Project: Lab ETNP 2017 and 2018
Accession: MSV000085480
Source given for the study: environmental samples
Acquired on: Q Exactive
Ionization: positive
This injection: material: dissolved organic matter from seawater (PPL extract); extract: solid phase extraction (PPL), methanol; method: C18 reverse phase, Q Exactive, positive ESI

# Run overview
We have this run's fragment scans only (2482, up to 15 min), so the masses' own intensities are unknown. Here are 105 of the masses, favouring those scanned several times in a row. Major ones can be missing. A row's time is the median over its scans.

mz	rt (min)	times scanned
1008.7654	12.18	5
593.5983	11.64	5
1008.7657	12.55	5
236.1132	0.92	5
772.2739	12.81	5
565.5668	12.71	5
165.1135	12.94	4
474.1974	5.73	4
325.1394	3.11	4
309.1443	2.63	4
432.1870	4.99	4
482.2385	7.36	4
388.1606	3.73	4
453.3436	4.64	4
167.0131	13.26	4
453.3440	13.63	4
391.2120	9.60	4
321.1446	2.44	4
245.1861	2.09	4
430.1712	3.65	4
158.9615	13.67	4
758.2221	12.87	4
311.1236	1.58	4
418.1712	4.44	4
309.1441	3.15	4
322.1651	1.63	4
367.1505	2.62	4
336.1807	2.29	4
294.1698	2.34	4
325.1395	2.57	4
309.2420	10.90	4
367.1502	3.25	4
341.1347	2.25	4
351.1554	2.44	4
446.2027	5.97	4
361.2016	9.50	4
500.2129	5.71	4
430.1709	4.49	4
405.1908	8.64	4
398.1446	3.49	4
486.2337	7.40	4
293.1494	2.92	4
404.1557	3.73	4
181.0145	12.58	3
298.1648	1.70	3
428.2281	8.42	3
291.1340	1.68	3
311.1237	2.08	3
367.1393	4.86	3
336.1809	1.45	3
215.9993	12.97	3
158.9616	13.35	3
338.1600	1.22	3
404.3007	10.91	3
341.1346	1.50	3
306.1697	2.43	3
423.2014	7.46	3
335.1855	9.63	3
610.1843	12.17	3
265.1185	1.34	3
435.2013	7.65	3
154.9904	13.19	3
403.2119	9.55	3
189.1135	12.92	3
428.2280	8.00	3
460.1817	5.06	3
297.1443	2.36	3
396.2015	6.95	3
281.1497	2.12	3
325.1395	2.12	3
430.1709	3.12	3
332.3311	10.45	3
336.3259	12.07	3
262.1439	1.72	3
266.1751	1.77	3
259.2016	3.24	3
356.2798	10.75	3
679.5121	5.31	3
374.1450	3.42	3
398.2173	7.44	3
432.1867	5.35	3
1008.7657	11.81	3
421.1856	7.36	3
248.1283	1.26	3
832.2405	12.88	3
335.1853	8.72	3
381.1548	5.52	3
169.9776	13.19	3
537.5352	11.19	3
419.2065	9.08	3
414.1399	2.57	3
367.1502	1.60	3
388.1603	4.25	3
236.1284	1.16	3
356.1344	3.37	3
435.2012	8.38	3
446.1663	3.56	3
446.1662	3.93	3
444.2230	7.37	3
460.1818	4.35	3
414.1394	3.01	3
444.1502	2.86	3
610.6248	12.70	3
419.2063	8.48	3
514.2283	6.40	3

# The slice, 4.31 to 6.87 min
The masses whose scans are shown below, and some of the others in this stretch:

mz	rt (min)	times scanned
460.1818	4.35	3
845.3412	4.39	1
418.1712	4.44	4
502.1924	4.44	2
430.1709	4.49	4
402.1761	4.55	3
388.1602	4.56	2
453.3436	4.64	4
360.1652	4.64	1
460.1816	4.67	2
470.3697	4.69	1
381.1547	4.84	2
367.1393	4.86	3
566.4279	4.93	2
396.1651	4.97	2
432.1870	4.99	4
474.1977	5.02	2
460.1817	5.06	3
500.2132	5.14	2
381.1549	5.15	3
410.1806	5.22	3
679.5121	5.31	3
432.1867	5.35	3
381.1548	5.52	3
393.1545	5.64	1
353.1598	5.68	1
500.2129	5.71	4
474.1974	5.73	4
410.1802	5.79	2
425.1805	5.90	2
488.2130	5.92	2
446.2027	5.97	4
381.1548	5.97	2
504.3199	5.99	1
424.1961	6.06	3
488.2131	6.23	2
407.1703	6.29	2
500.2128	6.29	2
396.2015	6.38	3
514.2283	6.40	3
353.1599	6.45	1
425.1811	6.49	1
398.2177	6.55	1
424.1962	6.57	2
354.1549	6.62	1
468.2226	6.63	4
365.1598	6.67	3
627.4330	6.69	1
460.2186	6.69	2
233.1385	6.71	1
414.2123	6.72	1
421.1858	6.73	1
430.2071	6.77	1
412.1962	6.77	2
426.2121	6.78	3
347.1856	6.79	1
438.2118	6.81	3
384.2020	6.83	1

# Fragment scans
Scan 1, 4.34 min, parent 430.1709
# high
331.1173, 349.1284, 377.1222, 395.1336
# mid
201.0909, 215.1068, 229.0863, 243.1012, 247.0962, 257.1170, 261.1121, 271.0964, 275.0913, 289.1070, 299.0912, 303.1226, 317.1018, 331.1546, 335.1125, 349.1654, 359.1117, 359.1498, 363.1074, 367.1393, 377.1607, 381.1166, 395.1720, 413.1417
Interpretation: Likely formula C19H24O10 ([M+NH4]+, ion C19H28NO10+).
Assigned peaks: 395.1336 = C19H23O9+ loss of H2O + NH3; 381.1166 = C18H21O9+; 377.1222 = C19H21O8+ loss of 2 H2O + NH3; 367.1393 = C18H23O8+ loss of CH5NO2; 363.1074 = C18H19O8+; 359.1117 = C19H19O7+; 349.1284 = C18H21O7+; 335.1125 = C17H19O7+; 331.1173 = C18H19O6+; 317.1018 = C17H17O6+; 303.1226 = C17H19O5+; 299.0912 = C17H15O5+; 289.1070 = C16H17O5+; 271.0964 = C16H15O4+; 261.1121 = C15H17O4+; 257.1170 = C16H17O3+; 247.0962 = C14H15O4+; 229.0863 = C14H13O3+; 215.1068 = C14H15O2+; 201.0909 = C13H13O2+

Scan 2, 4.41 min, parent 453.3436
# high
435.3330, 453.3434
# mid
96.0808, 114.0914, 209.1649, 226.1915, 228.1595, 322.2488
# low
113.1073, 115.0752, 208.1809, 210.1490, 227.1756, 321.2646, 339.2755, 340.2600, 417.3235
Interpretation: Composition C24H45N4O4+; not identified further. Likely class: Lactams.
Assigned peaks: 453.3434 = C24H45N4O4+ precursor; 435.3330 = C24H43N4O3+ loss of H2O; 340.2600 = C18H34N3O3+; 339.2755 = C18H35N4O2+; 322.2488 = C18H32N3O2+; 228.1595 = C12H22NO3+; 227.1756 = C12H23N2O2+; 226.1915 = C12H24N3O+; 209.1649 = C12H21N2O+; 208.1809 = C12H22N3+; 114.0914 = C6H12NO+; 113.1073 = C6H13N2+; 96.0808 = C6H10N+

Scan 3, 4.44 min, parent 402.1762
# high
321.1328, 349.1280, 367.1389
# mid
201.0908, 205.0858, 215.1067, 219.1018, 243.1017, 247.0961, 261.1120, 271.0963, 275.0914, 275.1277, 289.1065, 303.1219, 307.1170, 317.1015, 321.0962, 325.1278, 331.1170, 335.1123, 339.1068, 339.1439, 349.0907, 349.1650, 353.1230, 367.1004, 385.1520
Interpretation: Likely formula C18H24O9 ([M+NH4]+, ion C18H28NO9+).
Assigned peaks: 367.1389 = C18H23O8+ loss of H2O + NH3; 353.1230 = C17H21O8+; 349.1280 = C18H21O7+ loss of 2 H2O + NH3; 339.1439 = C17H23O7+ loss of CH5NO2; 339.1068 = C16H19O8+; 335.1123 = C17H19O7+; 331.1170 = C18H19O6+; 325.1278 = C16H21O7+ loss of C2H7NO2; 321.1328 = C17H21O6+; 321.0962 = C16H17O7+; 317.1015 = C17H17O6+; 307.1170 = C16H19O6+; 303.1219 = C17H19O5+; 289.1065 = C16H17O5+; 275.1277 = C16H19O4+; 275.0914 = C15H15O5+; 271.0963 = C16H15O4+; 261.1120 = C15H17O4+; 243.1017 = C15H15O3+; 219.1018 = C13H15O3+; 215.1067 = C14H15O2+; 205.0858 = C12H13O3+; 201.0908 = C13H13O2+

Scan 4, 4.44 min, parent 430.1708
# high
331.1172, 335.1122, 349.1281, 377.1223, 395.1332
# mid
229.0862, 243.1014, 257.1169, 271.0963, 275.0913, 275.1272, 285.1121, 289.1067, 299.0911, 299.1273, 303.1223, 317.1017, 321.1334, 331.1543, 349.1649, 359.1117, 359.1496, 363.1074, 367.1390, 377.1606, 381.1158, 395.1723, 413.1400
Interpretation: Likely formula C19H24O10 ([M+NH4]+, ion C19H28NO10+).
Assigned peaks: 395.1332 = C19H23O9+ loss of H2O + NH3; 377.1223 = C19H21O8+ loss of 2 H2O + NH3; 367.1390 = C18H23O8+ loss of CH5NO2; 363.1074 = C18H19O8+; 359.1117 = C19H19O7+; 349.1281 = C18H21O7+; 335.1122 = C17H19O7+; 331.1172 = C18H19O6+; 321.1334 = C17H21O6+; 317.1017 = C17H17O6+; 303.1223 = C17H19O5+; 299.1273 = C18H19O4+; 299.0911 = C17H15O5+; 289.1067 = C16H17O5+; 285.1121 = C17H17O4+; 275.1272 = C16H19O4+; 271.0963 = C16H15O4+; 257.1169 = C16H17O3+; 229.0862 = C14H13O3+

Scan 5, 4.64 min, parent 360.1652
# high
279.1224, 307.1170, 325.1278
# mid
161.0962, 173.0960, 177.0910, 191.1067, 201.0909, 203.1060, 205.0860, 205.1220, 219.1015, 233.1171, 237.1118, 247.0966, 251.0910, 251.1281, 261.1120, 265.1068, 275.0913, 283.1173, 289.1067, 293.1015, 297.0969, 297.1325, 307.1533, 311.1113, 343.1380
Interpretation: Likely formula C16H22O8 ([M+NH4]+, ion C16H26NO8+).
Assigned peaks: 343.1380 = C16H23O8+ loss of NH3; 325.1278 = C16H21O7+ loss of H2O + NH3; 311.1113 = C15H19O7+; 307.1170 = C16H19O6+ loss of 2 H2O + NH3; 297.1325 = C15H21O6+ loss of CH5NO2; 297.0969 = C14H17O7+; 293.1015 = C15H17O6+; 289.1067 = C16H17O5+; 283.1173 = C14H19O6+ loss of C2H7NO2; 279.1224 = C15H19O5+; 275.0913 = C15H15O5+; 265.1068 = C14H17O5+; 261.1120 = C15H17O4+; 251.1281 = C14H19O4+; 251.0910 = C13H15O5+; 247.0966 = C14H15O4+; 237.1118 = C13H17O4+; 233.1171 = C14H17O3+; 219.1015 = C13H15O3+; 205.1220 = C13H17O2+; 203.1060 = C13H15O2+; 201.0909 = C13H13O2+; 191.1067 = C12H15O2+; 177.0910 = C11H13O2+; 173.0960 = C12H13O+; 161.0962 = C11H13O+

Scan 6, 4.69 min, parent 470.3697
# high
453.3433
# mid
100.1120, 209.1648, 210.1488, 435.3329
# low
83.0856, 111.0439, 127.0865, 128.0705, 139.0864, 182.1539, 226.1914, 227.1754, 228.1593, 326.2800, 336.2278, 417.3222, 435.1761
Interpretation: [M+NH4]+ of C24H44N4O4; best candidate, uncertain: O=C1CCCCC(=O)NCCCCCCNC(=O)CCCCC(=O)NCCCCCCN1.
Ranked candidates for C24H44N4O4 [M+NH4]+: O=C1CCCCC(=O)NCCCCCCNC(=O)CCCCC(=O)NCCCCCCN1, p=0.68; none of these, p=0.32
Assigned peaks: 453.3433 = C24H45N4O4+ loss of NH3; 435.3329 = C24H43N4O3+ loss of H2O + NH3; 226.1914 = C12H24N3O+; 210.1488 = C12H20NO2+; 209.1648 = C12H21N2O+; 182.1539 = C11H20NO+; 100.1120 = C6H14N+

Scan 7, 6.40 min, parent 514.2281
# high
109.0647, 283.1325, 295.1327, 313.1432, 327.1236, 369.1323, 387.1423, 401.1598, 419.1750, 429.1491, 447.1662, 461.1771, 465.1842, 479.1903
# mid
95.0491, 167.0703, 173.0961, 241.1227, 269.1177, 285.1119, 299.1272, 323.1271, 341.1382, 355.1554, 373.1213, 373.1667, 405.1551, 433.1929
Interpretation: Composition C24H36NO11+; not identified further.
Assigned peaks: 479.1903 = C24H31O10+ loss of H2O + NH3; 447.1662 = C23H27O9+; 433.1929 = C19H31NO10+•; 405.1551 = C21H25O8+; 401.1598 = C22H25O7+; 387.1423 = C21H23O7+; 369.1323 = C21H21O6+; 355.1554 = C21H23O5+; 269.1177 = C17H17O3+; 241.1227 = C16H17O2+; 173.0961 = C12H13O+; 167.0703 = C9H11O3+; 109.0647 = C7H9O+; 95.0491 = C6H7O+

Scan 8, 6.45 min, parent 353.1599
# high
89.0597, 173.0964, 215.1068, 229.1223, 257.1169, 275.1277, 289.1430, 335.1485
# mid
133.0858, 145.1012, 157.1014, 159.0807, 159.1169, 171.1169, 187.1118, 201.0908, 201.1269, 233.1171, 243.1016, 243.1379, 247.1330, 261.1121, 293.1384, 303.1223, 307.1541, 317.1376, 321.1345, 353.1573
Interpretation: Composition C18H25O7+; not identified further.
Assigned peaks: 353.1573 = C18H25O7+ precursor; 335.1485 = C18H23O6+ loss of H2O; 321.1345 = C17H21O6+ loss of CH4O; 317.1376 = C18H21O5+ loss of 2 H2O; 307.1541 = C17H23O5+ loss of CH2O2; 303.1223 = C17H19O5+; 293.1384 = C16H21O5+ loss of C2H4O2; 289.1430 = C17H21O4+ loss of CH2O2 + H2O; 275.1277 = C16H19O4+ loss of C2H6O3; 261.1121 = C15H17O4+ loss of C3H8O3; 257.1169 = C16H17O3+; 247.1330 = C15H19O3+; 243.1379 = C16H19O2+; 243.1016 = C15H15O3+; 233.1171 = C14H17O3+; 229.1223 = C15H17O2+; 215.1068 = C14H15O2+; 201.1269 = C14H17O+; 201.0908 = C13H13O2+; 187.1118 = C13H15O+; 173.0964 = C12H13O+; 171.1169 = C13H15+; 159.1169 = C12H15+; 159.0807 = C11H11O+; 157.1014 = C12H13+; 145.1012 = C11H13+; 133.0858 = C6H13O3+; 89.0597 = C4H9O2+

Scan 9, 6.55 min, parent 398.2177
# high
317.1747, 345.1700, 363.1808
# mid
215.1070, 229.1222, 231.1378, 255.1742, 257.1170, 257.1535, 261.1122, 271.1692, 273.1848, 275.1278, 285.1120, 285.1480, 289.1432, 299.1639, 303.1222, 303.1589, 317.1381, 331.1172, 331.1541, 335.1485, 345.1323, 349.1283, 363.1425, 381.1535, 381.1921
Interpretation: Likely formula C20H28O7 ([M+NH4]+, ion C20H32NO7+).
Assigned peaks: 381.1921 = C20H29O7+ loss of NH3; 363.1808 = C20H27O6+ loss of H2O + NH3; 345.1700 = C20H25O5+ loss of 2 H2O + NH3; 335.1485 = C18H23O6+; 331.1541 = C19H23O5+; 317.1747 = C19H25O4+; 317.1381 = C18H21O5+; 303.1589 = C18H23O4+; 303.1222 = C17H19O5+; 299.1639 = C19H23O3+; 289.1432 = C17H21O4+; 285.1480 = C18H21O3+; 285.1120 = C17H17O4+; 273.1848 = C18H25O2+; 271.1692 = C18H23O2+; 257.1535 = C17H21O2+; 255.1742 = C18H23O+; 231.1378 = C15H19O2+; 215.1070 = C14H15O2+

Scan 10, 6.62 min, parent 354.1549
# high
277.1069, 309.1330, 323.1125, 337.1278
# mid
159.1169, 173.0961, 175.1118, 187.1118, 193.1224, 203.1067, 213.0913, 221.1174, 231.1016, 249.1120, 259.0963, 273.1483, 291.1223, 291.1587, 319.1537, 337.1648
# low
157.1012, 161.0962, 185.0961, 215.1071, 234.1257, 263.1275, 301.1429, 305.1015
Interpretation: Composition C17H24NO7+; not identified further.
Assigned peaks: 337.1278 = C17H21O7+ loss of NH3; 323.1125 = C16H19O7+ loss of CH5N; 309.1330 = C16H21O6+ loss of CH3NO; 305.1015 = C16H17O6+; 291.1223 = C16H19O5+ loss of CH5NO2; 277.1069 = C15H17O5+ loss of C2H7NO2; 263.1275 = C15H19O4+ loss of C2H5NO3; 259.0963 = C15H15O4+; 249.1120 = C14H17O4+; 231.1016 = C14H15O3+; 221.1174 = C13H17O3+; 215.1071 = C14H15O2+; 213.0913 = C14H13O2+; 203.1067 = C13H15O2+; 193.1224 = C12H17O2+; 187.1118 = C13H15O+; 185.0961 = C13H13O+; 175.1118 = C12H15O+; 173.0961 = C12H13O+; 161.0962 = C11H13O+; 159.1169 = C12H15+; 157.1012 = C12H13+

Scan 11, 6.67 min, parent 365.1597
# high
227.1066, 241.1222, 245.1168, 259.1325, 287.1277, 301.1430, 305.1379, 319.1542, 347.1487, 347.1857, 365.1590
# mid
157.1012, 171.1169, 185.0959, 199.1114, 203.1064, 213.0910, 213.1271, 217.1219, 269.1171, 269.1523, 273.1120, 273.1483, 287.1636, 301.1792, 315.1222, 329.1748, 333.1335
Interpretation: Composition C19H25O7+; not identified further.
Assigned peaks: 365.1590 = C19H25O7+ precursor; 347.1487 = C19H23O6+ loss of H2O; 333.1335 = C18H21O6+ loss of CH4O; 319.1542 = C18H23O5+ loss of CH2O2; 315.1222 = C18H19O5+; 305.1379 = C17H21O5+ loss of C2H4O2; 301.1430 = C18H21O4+ loss of CH2O2 + H2O; 287.1636 = C18H23O3+ loss of CH2O4; 287.1277 = C17H19O4+ loss of C2H6O3; 273.1483 = C17H21O3+ loss of C2H4O4; 273.1120 = C16H17O4+ loss of C3H8O3; 269.1171 = C17H17O3+; 259.1325 = C16H19O3+; 245.1168 = C15H17O3+; 241.1222 = C16H17O2+; 227.1066 = C15H15O2+; 217.1219 = C14H17O2+; 213.1271 = C15H17O+; 213.0910 = C14H13O2+; 203.1064 = C13H15O2+; 199.1114 = C14H15O+; 185.0959 = C13H13O+; 171.1169 = C13H15+; 157.1012 = C12H13+

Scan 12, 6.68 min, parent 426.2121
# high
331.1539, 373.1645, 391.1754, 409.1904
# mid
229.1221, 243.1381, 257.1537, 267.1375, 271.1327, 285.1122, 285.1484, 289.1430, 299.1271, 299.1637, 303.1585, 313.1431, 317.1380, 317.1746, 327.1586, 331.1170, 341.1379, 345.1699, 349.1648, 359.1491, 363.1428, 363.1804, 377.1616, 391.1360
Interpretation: Likely formula C21H28O8 ([M+NH4]+, ion C21H32NO8+).
Assigned peaks: 391.1754 = C21H27O7+ loss of H2O + NH3; 373.1645 = C21H25O6+ loss of 2 H2O + NH3; 363.1804 = C20H27O6+ loss of CH5NO2; 363.1428 = C19H23O7+; 359.1491 = C20H23O6+; 349.1648 = C19H25O6+ loss of C2H7NO2; 345.1699 = C20H25O5+; 341.1379 = C20H21O5+; 331.1539 = C19H23O5+; 331.1170 = C18H19O6+; 327.1586 = C20H23O4+; 317.1746 = C19H25O4+; 317.1380 = C18H21O5+; 313.1431 = C19H21O4+; 303.1585 = C18H23O4+; 299.1637 = C19H23O3+; 299.1271 = C18H19O4+; 289.1430 = C17H21O4+; 285.1484 = C18H21O3+; 267.1375 = C18H19O2+; 257.1537 = C17H21O2+; 243.1381 = C16H19O2+; 229.1221 = C15H17O2+

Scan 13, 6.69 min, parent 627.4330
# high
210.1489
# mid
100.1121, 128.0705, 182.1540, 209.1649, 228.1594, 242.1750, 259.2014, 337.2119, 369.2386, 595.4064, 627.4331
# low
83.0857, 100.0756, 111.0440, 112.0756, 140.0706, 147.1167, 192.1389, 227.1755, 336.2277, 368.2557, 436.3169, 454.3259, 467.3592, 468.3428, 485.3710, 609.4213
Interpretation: Likely formula C32H58N4O8 ([M+H]+, ion C32H59N4O8+). Likely class: Fatty Acyls.
Assigned peaks: 627.4331 = C32H59N4O8+ precursor; 609.4213 = C32H57N4O7+ loss of H2O; 595.4064 = C31H55N4O7+ loss of CH4O; 468.3428 = C25H46N3O5+; 369.2386 = C19H33N2O5+; 337.2119 = C18H29N2O4+; 336.2277 = C18H30N3O3+; 259.2014 = C13H27N2O3+; 242.1750 = C13H24NO3+; 228.1594 = C12H22NO3+; 227.1755 = C12H23N2O2+; 210.1489 = C12H20NO2+; 209.1649 = C12H21N2O+; 182.1540 = C11H20NO+; 140.0706 = C7H10NO2+; 128.0705 = C6H10NO2+; 111.0440 = C6H7O2+; 100.1121 = C6H14N+

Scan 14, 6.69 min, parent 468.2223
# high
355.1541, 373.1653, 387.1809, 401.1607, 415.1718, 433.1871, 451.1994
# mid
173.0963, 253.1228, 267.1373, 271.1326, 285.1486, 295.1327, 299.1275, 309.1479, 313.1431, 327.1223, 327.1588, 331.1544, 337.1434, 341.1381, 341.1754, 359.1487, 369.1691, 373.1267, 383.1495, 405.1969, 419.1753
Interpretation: Likely formula C23H30O9 ([M+NH4]+, ion C23H34NO9+).
Assigned peaks: 433.1871 = C23H29O8+ loss of H2O + NH3; 401.1607 = C22H25O7+; 387.1809 = C22H27O6+; 383.1495 = C22H23O6+; 373.1653 = C21H25O6+; 373.1267 = C20H21O7+; 369.1691 = C22H25O5+; 359.1487 = C20H23O6+; 355.1541 = C21H23O5+; 341.1754 = C21H25O4+; 341.1381 = C20H21O5+; 337.1434 = C21H21O4+; 331.1544 = C19H23O5+; 327.1588 = C20H23O4+; 309.1479 = C20H21O3+; 285.1486 = C18H21O3+; 271.1326 = C17H19O3+; 253.1228 = C17H17O2+; 173.0963 = C12H13O+

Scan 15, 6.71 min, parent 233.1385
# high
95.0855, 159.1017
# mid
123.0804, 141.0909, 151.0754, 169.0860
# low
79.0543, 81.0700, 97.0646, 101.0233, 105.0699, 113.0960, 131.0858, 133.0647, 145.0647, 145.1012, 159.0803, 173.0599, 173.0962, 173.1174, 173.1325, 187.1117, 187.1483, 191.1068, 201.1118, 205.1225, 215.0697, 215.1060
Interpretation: Likely formula C11H20O5 ([M+H]+, ion C11H21O5+).
Ranked candidates for C11H20O5 [M+H]+: dimethyl (2R)-2-hydroxynonanedioate, COC(=O)CCCCCCC(O)C(=O)OC, p=0.14; none of these, p=0.86
Assigned peaks: 201.1118 = C10H17O4+ loss of CH4O; 173.1174 = C9H17O3+ loss of C2H4O2; 169.0860 = C9H13O3+; 159.1017 = C8H15O3+ loss of C3H6O2; 151.0754 = C9H11O2+; 141.0909 = C8H13O2+ loss of C3H8O3; 133.0647 = C9H9O+; 123.0804 = C8H11O+; 105.0699 = C8H9+; 95.0855 = C7H11+; 81.0700 = C6H9+

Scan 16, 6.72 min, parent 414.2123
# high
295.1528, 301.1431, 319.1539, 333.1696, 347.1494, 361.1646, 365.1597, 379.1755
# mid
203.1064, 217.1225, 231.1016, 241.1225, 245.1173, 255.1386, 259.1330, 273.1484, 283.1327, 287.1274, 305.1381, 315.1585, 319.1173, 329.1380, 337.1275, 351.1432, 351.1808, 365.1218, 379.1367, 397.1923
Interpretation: Likely formula C20H28O8 ([M+NH4]+, ion C20H32NO8+).
Assigned peaks: 379.1755 = C20H27O7+ loss of H2O + NH3; 365.1597 = C19H25O7+; 361.1646 = C20H25O6+ loss of 2 H2O + NH3; 351.1808 = C19H27O6+ loss of CH5NO2; 351.1432 = C18H23O7+; 347.1494 = C19H23O6+; 337.1275 = C17H21O7+; 333.1696 = C19H25O5+; 329.1380 = C19H21O5+; 319.1539 = C18H23O5+; 319.1173 = C17H19O6+; 315.1585 = C19H23O4+; 305.1381 = C17H21O5+; 301.1431 = C18H21O4+; 295.1528 = C16H23O5+; 287.1274 = C17H19O4+; 283.1327 = C18H19O3+; 273.1484 = C17H21O3+; 255.1386 = C17H19O2+; 217.1225 = C14H17O2+; 203.1064 = C13H15O2+

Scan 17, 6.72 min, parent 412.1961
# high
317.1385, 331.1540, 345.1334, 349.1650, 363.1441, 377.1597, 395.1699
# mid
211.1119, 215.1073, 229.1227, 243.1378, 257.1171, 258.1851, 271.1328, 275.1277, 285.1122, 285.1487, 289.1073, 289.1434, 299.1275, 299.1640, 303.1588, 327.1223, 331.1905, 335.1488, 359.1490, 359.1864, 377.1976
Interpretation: Composition C20H30NO8+; not identified further.
Assigned peaks: 395.1699 = C20H27O8+ loss of NH3; 377.1597 = C20H25O7+ loss of H2O + NH3; 363.1441 = C19H23O7+; 359.1490 = C20H23O6+ loss of 2 H2O + NH3; 349.1650 = C19H25O6+ loss of CH5NO2; 345.1334 = C19H21O6+; 335.1488 = C18H23O6+ loss of C2H7NO2; 331.1540 = C19H23O5+; 327.1223 = C19H19O5+; 317.1385 = C18H21O5+; 303.1588 = C18H23O4+; 299.1640 = C19H23O3+; 299.1275 = C18H19O4+; 289.1434 = C17H21O4+; 285.1487 = C18H21O3+; 285.1122 = C17H17O4+; 275.1277 = C16H19O4+; 271.1328 = C17H19O3+; 258.1851 = C17H24NO+; 243.1378 = C16H19O2+; 229.1227 = C15H17O2+; 215.1073 = C14H15O2+; 211.1119 = C15H15O+

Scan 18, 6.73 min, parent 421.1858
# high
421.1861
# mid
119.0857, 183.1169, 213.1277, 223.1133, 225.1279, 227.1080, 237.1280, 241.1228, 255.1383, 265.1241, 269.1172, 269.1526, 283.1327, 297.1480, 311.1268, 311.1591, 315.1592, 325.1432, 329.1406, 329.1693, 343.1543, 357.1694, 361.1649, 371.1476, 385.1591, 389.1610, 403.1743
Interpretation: Composition C22H29O8+; not identified further.
Assigned peaks: 421.1861 = C22H29O8+ precursor; 403.1743 = C22H27O7+ loss of H2O; 389.1610 = C21H25O7+ loss of CH4O; 371.1476 = C21H23O6+; 361.1649 = C20H25O6+ loss of C2H4O2; 357.1694 = C21H25O5+ loss of CH2O2 + H2O; 343.1543 = C20H23O5+ loss of C2H6O3; 325.1432 = C20H21O4+; 315.1592 = C19H23O4+; 311.1268 = C19H19O4+; 297.1480 = C19H21O3+; 283.1327 = C18H19O3+; 269.1526 = C18H21O2+; 269.1172 = C17H17O3+; 255.1383 = C17H19O2+; 241.1228 = C16H17O2+; 237.1280 = C17H17O+; 225.1279 = C16H17O+; 213.1277 = C15H17O+; 183.1169 = C14H15+; 119.0857 = C9H11+

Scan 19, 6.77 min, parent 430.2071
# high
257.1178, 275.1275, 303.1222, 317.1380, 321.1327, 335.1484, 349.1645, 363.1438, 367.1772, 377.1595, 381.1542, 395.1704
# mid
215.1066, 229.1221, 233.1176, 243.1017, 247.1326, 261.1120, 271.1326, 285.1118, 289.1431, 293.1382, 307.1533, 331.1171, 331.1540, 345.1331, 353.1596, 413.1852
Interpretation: Likely formula C20H28O9 ([M+NH4]+, ion C20H32NO9+).
Assigned peaks: 395.1704 = C20H27O8+ loss of H2O + NH3; 381.1542 = C19H25O8+; 377.1595 = C20H25O7+ loss of 2 H2O + NH3; 363.1438 = C19H23O7+; 353.1596 = C18H25O7+ loss of C2H7NO2; 349.1645 = C19H25O6+; 345.1331 = C19H21O6+; 335.1484 = C18H23O6+; 331.1540 = C19H23O5+; 331.1171 = C18H19O6+; 321.1327 = C17H21O6+; 317.1380 = C18H21O5+; 307.1533 = C17H23O5+; 303.1222 = C17H19O5+; 293.1382 = C16H21O5+; 289.1431 = C17H21O4+; 285.1118 = C17H17O4+; 271.1326 = C17H19O3+; 247.1326 = C15H19O3+; 233.1176 = C14H17O3+; 229.1221 = C15H17O2+; 215.1066 = C14H15O2+

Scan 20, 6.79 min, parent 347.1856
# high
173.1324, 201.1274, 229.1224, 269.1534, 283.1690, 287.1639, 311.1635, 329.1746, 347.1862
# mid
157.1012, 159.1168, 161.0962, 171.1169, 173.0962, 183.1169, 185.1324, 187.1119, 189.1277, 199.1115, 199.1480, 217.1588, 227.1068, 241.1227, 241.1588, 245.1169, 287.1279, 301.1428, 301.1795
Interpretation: Composition C20H27O5+; not identified further. Possibly formed in the source.
Assigned peaks: 347.1862 = C20H27O5+ precursor; 329.1746 = C20H25O4+ loss of H2O; 311.1635 = C20H23O3+ loss of 2 H2O; 301.1795 = C19H25O3+ loss of CH2O2; 301.1428 = C18H21O4+ loss of C2H6O; 287.1639 = C18H23O3+ loss of C2H4O2; 287.1279 = C17H19O4+ loss of C3H8O; 283.1690 = C19H23O2+ loss of CH2O2 + H2O; 269.1534 = C18H21O2+ loss of C2H6O3; 245.1169 = C15H17O3+; 241.1588 = C17H21O+; 241.1227 = C16H17O2+; 229.1224 = C15H17O2+; 227.1068 = C15H15O2+; 217.1588 = C15H21O+; 201.1274 = C14H17O+; 199.1480 = C15H19+; 199.1115 = C14H15O+; 189.1277 = C13H17O+; 187.1119 = C13H15O+; 185.1324 = C14H17+; 183.1169 = C14H15+; 173.1324 = C13H17+; 173.0962 = C12H13O+; 171.1169 = C13H15+; 161.0962 = C11H13O+; 159.1168 = C12H15+; 157.1012 = C12H13+

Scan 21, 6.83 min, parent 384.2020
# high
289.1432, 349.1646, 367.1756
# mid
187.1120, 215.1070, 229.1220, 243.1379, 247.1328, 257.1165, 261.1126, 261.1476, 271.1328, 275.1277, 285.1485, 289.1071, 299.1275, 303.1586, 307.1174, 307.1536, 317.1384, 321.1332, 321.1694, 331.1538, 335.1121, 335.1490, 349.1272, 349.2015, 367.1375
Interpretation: Likely formula C19H26O7 ([M+NH4]+, ion C19H30NO7+).
Assigned peaks: 367.1756 = C19H27O7+ loss of NH3; 349.1646 = C19H25O6+ loss of H2O + NH3; 335.1490 = C18H23O6+; 331.1538 = C19H23O5+ loss of 2 H2O + NH3; 321.1694 = C18H25O5+ loss of CH5NO2; 321.1332 = C17H21O6+; 317.1384 = C18H21O5+; 307.1536 = C17H23O5+ loss of C2H7NO2; 307.1174 = C16H19O6+; 303.1586 = C18H23O4+; 299.1275 = C18H19O4+; 289.1432 = C17H21O4+; 289.1071 = C16H17O5+; 285.1485 = C18H21O3+; 275.1277 = C16H19O4+; 271.1328 = C17H19O3+; 261.1476 = C16H21O3+; 257.1165 = C16H17O3+; 247.1328 = C15H19O3+; 243.1379 = C16H19O2+; 187.1120 = C13H15O+

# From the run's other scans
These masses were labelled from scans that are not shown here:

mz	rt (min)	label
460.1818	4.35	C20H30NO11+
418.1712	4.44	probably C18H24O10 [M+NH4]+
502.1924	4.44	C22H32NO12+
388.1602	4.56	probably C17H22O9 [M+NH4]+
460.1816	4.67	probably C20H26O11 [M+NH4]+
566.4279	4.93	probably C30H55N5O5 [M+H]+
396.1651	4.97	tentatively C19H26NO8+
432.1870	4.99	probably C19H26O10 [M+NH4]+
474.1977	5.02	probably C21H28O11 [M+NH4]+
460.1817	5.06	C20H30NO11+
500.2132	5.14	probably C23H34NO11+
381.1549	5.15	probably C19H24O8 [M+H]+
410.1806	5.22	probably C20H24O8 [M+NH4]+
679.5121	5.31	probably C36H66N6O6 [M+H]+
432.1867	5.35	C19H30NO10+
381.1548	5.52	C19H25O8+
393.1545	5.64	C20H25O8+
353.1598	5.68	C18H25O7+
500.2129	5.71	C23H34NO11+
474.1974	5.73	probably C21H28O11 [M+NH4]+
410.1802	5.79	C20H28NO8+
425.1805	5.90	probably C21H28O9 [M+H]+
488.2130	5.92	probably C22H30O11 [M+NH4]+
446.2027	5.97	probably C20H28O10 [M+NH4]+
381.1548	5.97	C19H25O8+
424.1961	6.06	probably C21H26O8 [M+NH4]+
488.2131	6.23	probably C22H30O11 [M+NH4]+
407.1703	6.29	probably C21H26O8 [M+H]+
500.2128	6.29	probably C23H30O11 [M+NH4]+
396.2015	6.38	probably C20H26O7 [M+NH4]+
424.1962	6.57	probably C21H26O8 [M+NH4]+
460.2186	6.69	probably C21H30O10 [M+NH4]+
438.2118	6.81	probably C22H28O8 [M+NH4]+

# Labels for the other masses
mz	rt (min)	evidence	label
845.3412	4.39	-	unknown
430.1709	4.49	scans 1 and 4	probably C19H24O10 [M+NH4]+
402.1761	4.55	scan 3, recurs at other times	probably C18H24O9 [M+NH4]+ (perhaps background, or a peak's tail)
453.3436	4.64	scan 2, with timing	probably [M+H]+ of the molecule that gives 470.3697 (tentatively O=C1CCCCC(=O)NCCCCCCNC(=O)CCCCC(=O)NCCCCCCN1), usually a lab contaminant
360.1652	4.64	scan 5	probably C16H22O8 [M+NH4]+
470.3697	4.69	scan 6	tentatively O=C1CCCCC(=O)NCCCCCCNC(=O)CCCCC(=O)NCCCCCCN1, C24H44N4O4 [M+NH4]+, usually a lab contaminant
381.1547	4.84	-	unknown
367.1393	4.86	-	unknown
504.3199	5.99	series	likely an ethoxylated polymer, one of a series with steps of C2H4O
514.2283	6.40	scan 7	C24H36NO11+
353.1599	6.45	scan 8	C18H25O7+
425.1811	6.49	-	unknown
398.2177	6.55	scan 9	probably C20H28O7 [M+NH4]+
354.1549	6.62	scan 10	C17H24NO7+
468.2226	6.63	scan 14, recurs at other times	probably C23H30O9 [M+NH4]+ (perhaps background, or a peak's tail)
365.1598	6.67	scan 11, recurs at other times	C19H25O7+ (perhaps background, or a peak's tail)
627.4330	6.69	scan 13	probably C32H58N4O8 [M+H]+
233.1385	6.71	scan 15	probably C11H20O5 [M+H]+
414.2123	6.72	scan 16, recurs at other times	probably C20H28O8 [M+NH4]+ (perhaps background, or a peak's tail)
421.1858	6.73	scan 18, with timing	probably [M+H]+ of the molecule that gives 438.2118 (C22H28O8)
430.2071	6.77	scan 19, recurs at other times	probably C20H28O9 [M+NH4]+ (perhaps background, or a peak's tail)
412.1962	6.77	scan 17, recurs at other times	C20H30NO8+ (perhaps background, or a peak's tail)
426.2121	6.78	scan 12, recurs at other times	probably C21H28O8 [M+NH4]+ (perhaps background, or a peak's tail)
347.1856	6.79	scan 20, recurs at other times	C20H27O5+ (perhaps background, or a peak's tail)
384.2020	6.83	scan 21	probably C19H26O7 [M+NH4]+

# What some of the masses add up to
- At 4.69 min, 2 masses probably come from one molecule, tentatively O=C1CCCCC(=O)NCCCCCCNC(=O)CCCCC(=O)NCCCCCCN1 (C24H44N4O4), usually a lab contaminant: 470.3697 [M+NH4]+ and 453.3436 [M+H]+.
- At 6.81 min, 2 masses probably come from one molecule, C22H28O8: 438.2118 [M+NH4]+ and 421.1858 [M+H]+.